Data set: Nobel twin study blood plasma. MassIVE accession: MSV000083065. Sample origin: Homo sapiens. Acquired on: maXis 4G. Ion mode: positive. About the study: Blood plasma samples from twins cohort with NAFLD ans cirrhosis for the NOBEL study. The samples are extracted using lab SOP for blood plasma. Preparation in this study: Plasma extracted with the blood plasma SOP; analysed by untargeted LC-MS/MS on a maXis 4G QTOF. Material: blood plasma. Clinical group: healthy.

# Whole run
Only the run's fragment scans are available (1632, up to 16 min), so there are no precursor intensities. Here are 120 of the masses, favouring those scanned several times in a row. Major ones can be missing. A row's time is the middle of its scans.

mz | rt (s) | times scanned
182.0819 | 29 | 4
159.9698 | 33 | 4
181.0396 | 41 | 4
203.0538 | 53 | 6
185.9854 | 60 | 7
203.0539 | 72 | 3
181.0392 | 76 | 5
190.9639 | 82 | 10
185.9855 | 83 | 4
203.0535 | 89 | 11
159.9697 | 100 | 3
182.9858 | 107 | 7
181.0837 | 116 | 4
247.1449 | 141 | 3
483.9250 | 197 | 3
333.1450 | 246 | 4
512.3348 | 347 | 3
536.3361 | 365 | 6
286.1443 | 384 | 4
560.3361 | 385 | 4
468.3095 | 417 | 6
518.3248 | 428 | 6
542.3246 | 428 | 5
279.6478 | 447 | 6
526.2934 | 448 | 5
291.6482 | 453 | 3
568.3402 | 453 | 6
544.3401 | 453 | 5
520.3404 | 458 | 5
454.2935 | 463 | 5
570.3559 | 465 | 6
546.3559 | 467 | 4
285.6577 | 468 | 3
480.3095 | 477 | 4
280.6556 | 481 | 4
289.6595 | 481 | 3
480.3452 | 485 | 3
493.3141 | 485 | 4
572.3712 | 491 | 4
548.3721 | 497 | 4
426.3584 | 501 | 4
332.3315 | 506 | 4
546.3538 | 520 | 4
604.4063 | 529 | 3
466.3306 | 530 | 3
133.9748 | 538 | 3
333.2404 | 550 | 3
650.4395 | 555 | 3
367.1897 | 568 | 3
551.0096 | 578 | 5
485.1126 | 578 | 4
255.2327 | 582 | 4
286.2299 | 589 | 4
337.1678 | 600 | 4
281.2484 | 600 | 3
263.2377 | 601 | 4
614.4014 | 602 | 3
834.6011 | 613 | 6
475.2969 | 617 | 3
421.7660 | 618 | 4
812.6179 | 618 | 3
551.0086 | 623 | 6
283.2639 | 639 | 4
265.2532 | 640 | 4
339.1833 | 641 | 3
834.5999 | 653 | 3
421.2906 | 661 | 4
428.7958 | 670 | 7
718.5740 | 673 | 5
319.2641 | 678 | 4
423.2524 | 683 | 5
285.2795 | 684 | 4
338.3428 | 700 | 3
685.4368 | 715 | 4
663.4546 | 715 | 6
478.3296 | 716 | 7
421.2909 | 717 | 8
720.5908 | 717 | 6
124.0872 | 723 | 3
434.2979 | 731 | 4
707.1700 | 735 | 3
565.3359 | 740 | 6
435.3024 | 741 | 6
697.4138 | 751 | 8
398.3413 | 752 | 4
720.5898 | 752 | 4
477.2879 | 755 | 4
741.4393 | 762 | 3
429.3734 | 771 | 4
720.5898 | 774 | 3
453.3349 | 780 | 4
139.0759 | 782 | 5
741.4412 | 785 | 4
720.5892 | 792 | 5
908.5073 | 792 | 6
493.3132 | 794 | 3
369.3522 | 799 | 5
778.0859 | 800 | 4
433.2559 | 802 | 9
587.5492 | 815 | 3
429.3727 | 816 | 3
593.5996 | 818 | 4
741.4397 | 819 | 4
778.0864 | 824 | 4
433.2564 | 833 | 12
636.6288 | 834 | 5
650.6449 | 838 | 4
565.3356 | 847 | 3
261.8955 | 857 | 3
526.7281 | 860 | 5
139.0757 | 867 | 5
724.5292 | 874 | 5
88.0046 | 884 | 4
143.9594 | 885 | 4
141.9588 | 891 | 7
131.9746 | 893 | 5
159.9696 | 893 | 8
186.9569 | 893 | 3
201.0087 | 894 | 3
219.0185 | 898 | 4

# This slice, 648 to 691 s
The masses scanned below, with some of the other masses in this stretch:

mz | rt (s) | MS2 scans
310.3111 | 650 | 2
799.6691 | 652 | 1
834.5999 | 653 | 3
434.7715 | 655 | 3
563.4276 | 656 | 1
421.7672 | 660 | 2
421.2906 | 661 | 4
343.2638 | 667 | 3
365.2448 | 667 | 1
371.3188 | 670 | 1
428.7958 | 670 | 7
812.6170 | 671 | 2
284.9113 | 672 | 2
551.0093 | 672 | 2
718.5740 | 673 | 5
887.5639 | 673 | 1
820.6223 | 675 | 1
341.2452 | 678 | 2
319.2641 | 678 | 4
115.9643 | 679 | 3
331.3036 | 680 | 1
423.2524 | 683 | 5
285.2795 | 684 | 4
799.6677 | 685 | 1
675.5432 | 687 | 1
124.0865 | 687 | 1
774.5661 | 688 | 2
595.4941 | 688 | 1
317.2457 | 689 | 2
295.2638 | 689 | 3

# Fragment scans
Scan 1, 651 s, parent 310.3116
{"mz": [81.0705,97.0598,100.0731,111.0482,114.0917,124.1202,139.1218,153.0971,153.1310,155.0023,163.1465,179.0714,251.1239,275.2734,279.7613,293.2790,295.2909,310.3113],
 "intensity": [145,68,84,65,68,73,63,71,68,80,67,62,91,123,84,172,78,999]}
Neutral losses: H2O + NH3 to 275.2734. Tentative composition C20H40NO+. This scan alone may not settle the call.

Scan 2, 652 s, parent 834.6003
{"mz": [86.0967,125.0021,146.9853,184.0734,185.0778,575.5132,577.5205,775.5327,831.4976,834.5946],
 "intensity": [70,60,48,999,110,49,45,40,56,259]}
Likely the lipid PC 40:6 (C48H84NO8P, [M+H]+).

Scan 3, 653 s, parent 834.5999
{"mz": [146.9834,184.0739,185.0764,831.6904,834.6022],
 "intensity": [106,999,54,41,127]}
Likely the lipid PC 40:6 (C48H84NO8P, [M+H]+). This scan alone may not settle the call.

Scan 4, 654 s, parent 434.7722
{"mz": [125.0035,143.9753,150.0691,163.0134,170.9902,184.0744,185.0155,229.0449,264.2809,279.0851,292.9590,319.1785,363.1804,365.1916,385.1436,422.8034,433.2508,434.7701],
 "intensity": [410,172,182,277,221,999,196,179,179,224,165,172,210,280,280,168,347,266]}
No confident formula. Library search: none.

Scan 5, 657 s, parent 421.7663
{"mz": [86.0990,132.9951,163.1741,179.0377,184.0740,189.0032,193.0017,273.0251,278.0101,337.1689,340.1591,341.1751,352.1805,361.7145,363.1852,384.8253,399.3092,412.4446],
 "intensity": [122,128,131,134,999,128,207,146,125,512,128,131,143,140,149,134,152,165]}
No confident formula. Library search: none.

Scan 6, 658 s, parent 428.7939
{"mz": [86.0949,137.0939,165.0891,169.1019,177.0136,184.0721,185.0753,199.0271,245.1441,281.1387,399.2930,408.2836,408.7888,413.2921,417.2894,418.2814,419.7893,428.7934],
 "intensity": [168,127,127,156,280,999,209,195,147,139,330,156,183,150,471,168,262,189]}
Neutral losses: HF to 408.7888. No confident formula. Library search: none.

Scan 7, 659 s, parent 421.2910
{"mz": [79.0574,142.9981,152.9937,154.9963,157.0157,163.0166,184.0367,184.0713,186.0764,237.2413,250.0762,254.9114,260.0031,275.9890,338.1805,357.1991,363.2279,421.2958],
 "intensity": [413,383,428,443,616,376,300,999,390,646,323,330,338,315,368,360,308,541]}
No confident formula. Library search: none.

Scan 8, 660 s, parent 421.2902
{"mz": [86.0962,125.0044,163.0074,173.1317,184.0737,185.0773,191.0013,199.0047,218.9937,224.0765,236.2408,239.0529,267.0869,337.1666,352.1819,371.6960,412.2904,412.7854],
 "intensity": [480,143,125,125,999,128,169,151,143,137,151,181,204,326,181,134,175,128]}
No confident formula. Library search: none.

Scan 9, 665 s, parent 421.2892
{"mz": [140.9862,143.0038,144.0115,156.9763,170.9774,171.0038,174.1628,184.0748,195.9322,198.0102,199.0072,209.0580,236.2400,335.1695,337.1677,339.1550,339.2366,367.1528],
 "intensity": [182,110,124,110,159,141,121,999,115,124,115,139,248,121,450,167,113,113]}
No confident formula. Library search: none.

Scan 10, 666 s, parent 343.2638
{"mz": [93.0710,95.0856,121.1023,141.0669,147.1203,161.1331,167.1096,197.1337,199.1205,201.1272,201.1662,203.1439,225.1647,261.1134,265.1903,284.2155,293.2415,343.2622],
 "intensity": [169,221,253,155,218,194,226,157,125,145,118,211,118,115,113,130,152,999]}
The ion is C23H35O2+. This scan alone may not settle the call.

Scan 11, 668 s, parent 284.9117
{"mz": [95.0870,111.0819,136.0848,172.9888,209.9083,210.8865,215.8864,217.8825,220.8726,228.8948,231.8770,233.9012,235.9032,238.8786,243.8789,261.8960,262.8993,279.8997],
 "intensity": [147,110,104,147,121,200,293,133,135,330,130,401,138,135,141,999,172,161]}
Reads as inorganic or metal-containing ion.

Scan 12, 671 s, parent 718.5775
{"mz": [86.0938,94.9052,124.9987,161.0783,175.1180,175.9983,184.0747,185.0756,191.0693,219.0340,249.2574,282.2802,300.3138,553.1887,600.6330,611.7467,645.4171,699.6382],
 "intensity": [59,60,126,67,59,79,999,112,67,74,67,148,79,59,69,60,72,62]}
ether phosphatidylcholine; PC O-32:1; C40H80NO7P; [M+H]+. Only the total of carbons and double bonds is known.

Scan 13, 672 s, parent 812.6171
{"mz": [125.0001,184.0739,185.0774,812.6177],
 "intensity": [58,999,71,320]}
PC 38:3, C46H86NO8P, [M+H]+; phosphatidylcholine by its class-specific fragments. Only the total of carbons and double bonds is known.

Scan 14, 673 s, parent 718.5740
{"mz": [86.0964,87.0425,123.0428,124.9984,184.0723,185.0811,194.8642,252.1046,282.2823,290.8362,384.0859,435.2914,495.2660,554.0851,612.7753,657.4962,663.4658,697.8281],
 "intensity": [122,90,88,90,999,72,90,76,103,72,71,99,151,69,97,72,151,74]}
Level 3: PC O-32:1 | C40H80NO7P | [M+H]+.

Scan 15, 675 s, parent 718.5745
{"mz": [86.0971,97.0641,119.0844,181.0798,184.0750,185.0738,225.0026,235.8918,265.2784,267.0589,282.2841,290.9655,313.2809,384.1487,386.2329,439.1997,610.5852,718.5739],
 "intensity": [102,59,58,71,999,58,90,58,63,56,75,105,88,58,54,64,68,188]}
Likely the lipid PC O-32:1 (C40H80NO7P, [M+H]+).

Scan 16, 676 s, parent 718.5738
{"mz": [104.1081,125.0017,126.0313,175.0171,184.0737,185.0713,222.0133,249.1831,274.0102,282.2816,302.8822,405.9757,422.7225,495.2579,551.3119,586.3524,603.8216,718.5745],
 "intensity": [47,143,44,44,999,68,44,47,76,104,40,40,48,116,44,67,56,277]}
ether phosphatidylcholine; PC O-32:1; C40H80NO7P; [M+H]+. Only the total of carbons and double bonds is known.

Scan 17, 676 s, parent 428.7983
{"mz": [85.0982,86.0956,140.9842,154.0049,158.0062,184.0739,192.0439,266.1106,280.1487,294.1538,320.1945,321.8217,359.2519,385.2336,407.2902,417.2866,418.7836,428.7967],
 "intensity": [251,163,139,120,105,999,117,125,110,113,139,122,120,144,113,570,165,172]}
No confident formula. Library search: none.

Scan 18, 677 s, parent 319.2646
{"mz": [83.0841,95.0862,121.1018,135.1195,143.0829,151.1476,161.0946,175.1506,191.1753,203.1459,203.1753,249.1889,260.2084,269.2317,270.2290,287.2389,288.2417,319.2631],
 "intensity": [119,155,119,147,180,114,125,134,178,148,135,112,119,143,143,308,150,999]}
Neutral losses: CH4O to 287.2389. The ion is C21H35O2+. This scan alone may not settle the call.

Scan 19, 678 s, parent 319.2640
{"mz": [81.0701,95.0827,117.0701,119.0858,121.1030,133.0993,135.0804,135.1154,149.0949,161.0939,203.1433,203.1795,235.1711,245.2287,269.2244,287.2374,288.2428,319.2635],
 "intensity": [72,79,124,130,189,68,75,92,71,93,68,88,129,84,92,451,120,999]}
Neutral losses: CH4O to 287.2374. Likely formula C21H34O2 ([M+H]+, ion C21H35O2+).

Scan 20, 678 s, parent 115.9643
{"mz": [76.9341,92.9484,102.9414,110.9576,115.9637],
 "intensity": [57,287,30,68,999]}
Reads as inorganic or metal-containing ion.

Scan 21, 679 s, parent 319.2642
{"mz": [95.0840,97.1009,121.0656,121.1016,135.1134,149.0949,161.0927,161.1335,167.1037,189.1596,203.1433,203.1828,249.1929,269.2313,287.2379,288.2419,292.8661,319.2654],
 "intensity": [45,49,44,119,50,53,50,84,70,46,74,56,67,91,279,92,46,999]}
Neutral losses: CH4O to 287.2379. No confident formula. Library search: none.

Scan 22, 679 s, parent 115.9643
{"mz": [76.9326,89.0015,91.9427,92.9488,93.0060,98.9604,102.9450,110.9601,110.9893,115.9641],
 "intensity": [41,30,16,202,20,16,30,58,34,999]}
Reads as inorganic or metal-containing ion.

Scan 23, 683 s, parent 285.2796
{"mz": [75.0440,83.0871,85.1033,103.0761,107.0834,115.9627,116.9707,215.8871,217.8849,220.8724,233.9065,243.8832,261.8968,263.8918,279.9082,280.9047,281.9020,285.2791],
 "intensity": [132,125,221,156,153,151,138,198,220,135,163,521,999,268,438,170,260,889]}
Tentative composition C18H37O2+. This scan alone may not settle the call. Some main peaks are unassigned, so the spectrum may be mixed.

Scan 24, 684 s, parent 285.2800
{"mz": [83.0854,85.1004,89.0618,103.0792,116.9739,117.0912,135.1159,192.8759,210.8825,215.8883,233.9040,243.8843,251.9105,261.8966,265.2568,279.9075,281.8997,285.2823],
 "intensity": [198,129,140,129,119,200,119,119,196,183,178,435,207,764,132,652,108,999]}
No confident formula. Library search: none.

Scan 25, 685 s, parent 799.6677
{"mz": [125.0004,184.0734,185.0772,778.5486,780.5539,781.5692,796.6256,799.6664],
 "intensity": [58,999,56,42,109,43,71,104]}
Fragments are those of a sphingomyelin. Mass fits SM 41:2;O2, C46H91N2O6P, as [M+H]+. Sum composition; the individual chains are not resolved.

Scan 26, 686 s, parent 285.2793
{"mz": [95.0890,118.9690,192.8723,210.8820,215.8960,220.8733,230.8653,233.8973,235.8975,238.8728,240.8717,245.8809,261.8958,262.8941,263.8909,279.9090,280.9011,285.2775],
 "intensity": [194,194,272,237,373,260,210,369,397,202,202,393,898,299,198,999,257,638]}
Tentative composition C18H37O2+. Some main peaks are unassigned, so the spectrum may be mixed.

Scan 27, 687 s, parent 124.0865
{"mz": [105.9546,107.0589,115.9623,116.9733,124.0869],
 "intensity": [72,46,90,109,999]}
Neutral losses: NH3 to 107.0589. Tentative composition C6H10N3+.

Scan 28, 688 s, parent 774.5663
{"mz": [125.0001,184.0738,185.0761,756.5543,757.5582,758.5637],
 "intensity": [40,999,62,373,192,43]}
Neutral losses: H2O to 756.5543. Likely formula C42H80NO9P ([M+H]+, ion C42H81NO9P+). Likely class: Glycerophospholipids.

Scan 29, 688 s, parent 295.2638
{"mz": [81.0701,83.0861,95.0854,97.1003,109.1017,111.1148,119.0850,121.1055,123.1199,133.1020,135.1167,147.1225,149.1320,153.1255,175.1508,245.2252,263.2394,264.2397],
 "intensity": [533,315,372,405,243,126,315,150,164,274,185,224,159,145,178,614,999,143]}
The ion is C19H35O2+.

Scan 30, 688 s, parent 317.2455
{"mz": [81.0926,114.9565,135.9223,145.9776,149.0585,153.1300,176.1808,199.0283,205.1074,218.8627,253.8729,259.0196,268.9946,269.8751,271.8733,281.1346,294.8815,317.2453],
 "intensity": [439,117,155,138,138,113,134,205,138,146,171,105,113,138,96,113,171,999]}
The ion is C19H34NaO2+. This ion alone may not settle the call. Some main peaks are unassigned, so the spectrum may be mixed.

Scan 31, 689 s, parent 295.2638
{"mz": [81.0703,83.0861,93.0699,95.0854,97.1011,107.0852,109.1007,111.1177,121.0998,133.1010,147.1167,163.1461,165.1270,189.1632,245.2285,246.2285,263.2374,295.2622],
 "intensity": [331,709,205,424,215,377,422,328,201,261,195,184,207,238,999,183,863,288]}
Neutral losses: CH4O to 263.2374. The ion is C19H35O2+. Likely class: Fatty Acyls.

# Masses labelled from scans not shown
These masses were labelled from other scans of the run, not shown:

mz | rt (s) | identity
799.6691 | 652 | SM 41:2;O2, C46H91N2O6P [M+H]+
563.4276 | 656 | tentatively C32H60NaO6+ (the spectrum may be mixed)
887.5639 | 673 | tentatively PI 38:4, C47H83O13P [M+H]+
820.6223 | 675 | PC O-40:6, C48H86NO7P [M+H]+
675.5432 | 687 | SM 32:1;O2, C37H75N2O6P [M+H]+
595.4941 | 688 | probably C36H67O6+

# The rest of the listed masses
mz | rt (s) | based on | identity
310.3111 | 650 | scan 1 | tentatively C20H40NO+
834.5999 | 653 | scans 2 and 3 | likely PC 40:6, C48H84NO8P [M+H]+
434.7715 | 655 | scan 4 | not assigned
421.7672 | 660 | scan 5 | not assigned
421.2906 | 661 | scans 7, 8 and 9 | not assigned
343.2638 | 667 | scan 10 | probably C23H35O2+
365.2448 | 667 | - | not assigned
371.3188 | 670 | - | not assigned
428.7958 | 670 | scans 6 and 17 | not assigned
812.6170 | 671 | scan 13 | PC 38:3, C46H86NO8P [M+H]+
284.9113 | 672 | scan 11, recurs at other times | probably an inorganic or metal-containing ion (perhaps background, or a peak's tail)
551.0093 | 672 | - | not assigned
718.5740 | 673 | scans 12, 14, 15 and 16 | PC O-32:1, C40H80NO7P [M+H]+
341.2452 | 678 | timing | probably [M+Na]+ of the molecule that gives 319.2641 (C21H34O2)
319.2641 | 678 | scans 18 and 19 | probably C21H34O2 [M+H]+
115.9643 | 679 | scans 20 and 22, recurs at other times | probably an inorganic or metal-containing ion (perhaps background, or a peak's tail)
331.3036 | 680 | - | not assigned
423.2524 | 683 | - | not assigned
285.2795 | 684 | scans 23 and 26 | tentatively C18H37O2+ (the spectrum may be mixed)
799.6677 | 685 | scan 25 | SM 41:2;O2, C46H91N2O6P [M+H]+
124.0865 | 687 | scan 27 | tentatively C6H10N3+
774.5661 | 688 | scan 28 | probably C42H80NO9P [M+H]+
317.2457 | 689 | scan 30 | probably C19H34NaO2+ (the spectrum may be mixed)
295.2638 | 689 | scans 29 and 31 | C19H35O2+

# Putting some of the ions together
- At 678 s, 2 masses probably come from one molecule, C21H34O2: 319.2641 [M+H]+ and 341.2452 [M+Na]+.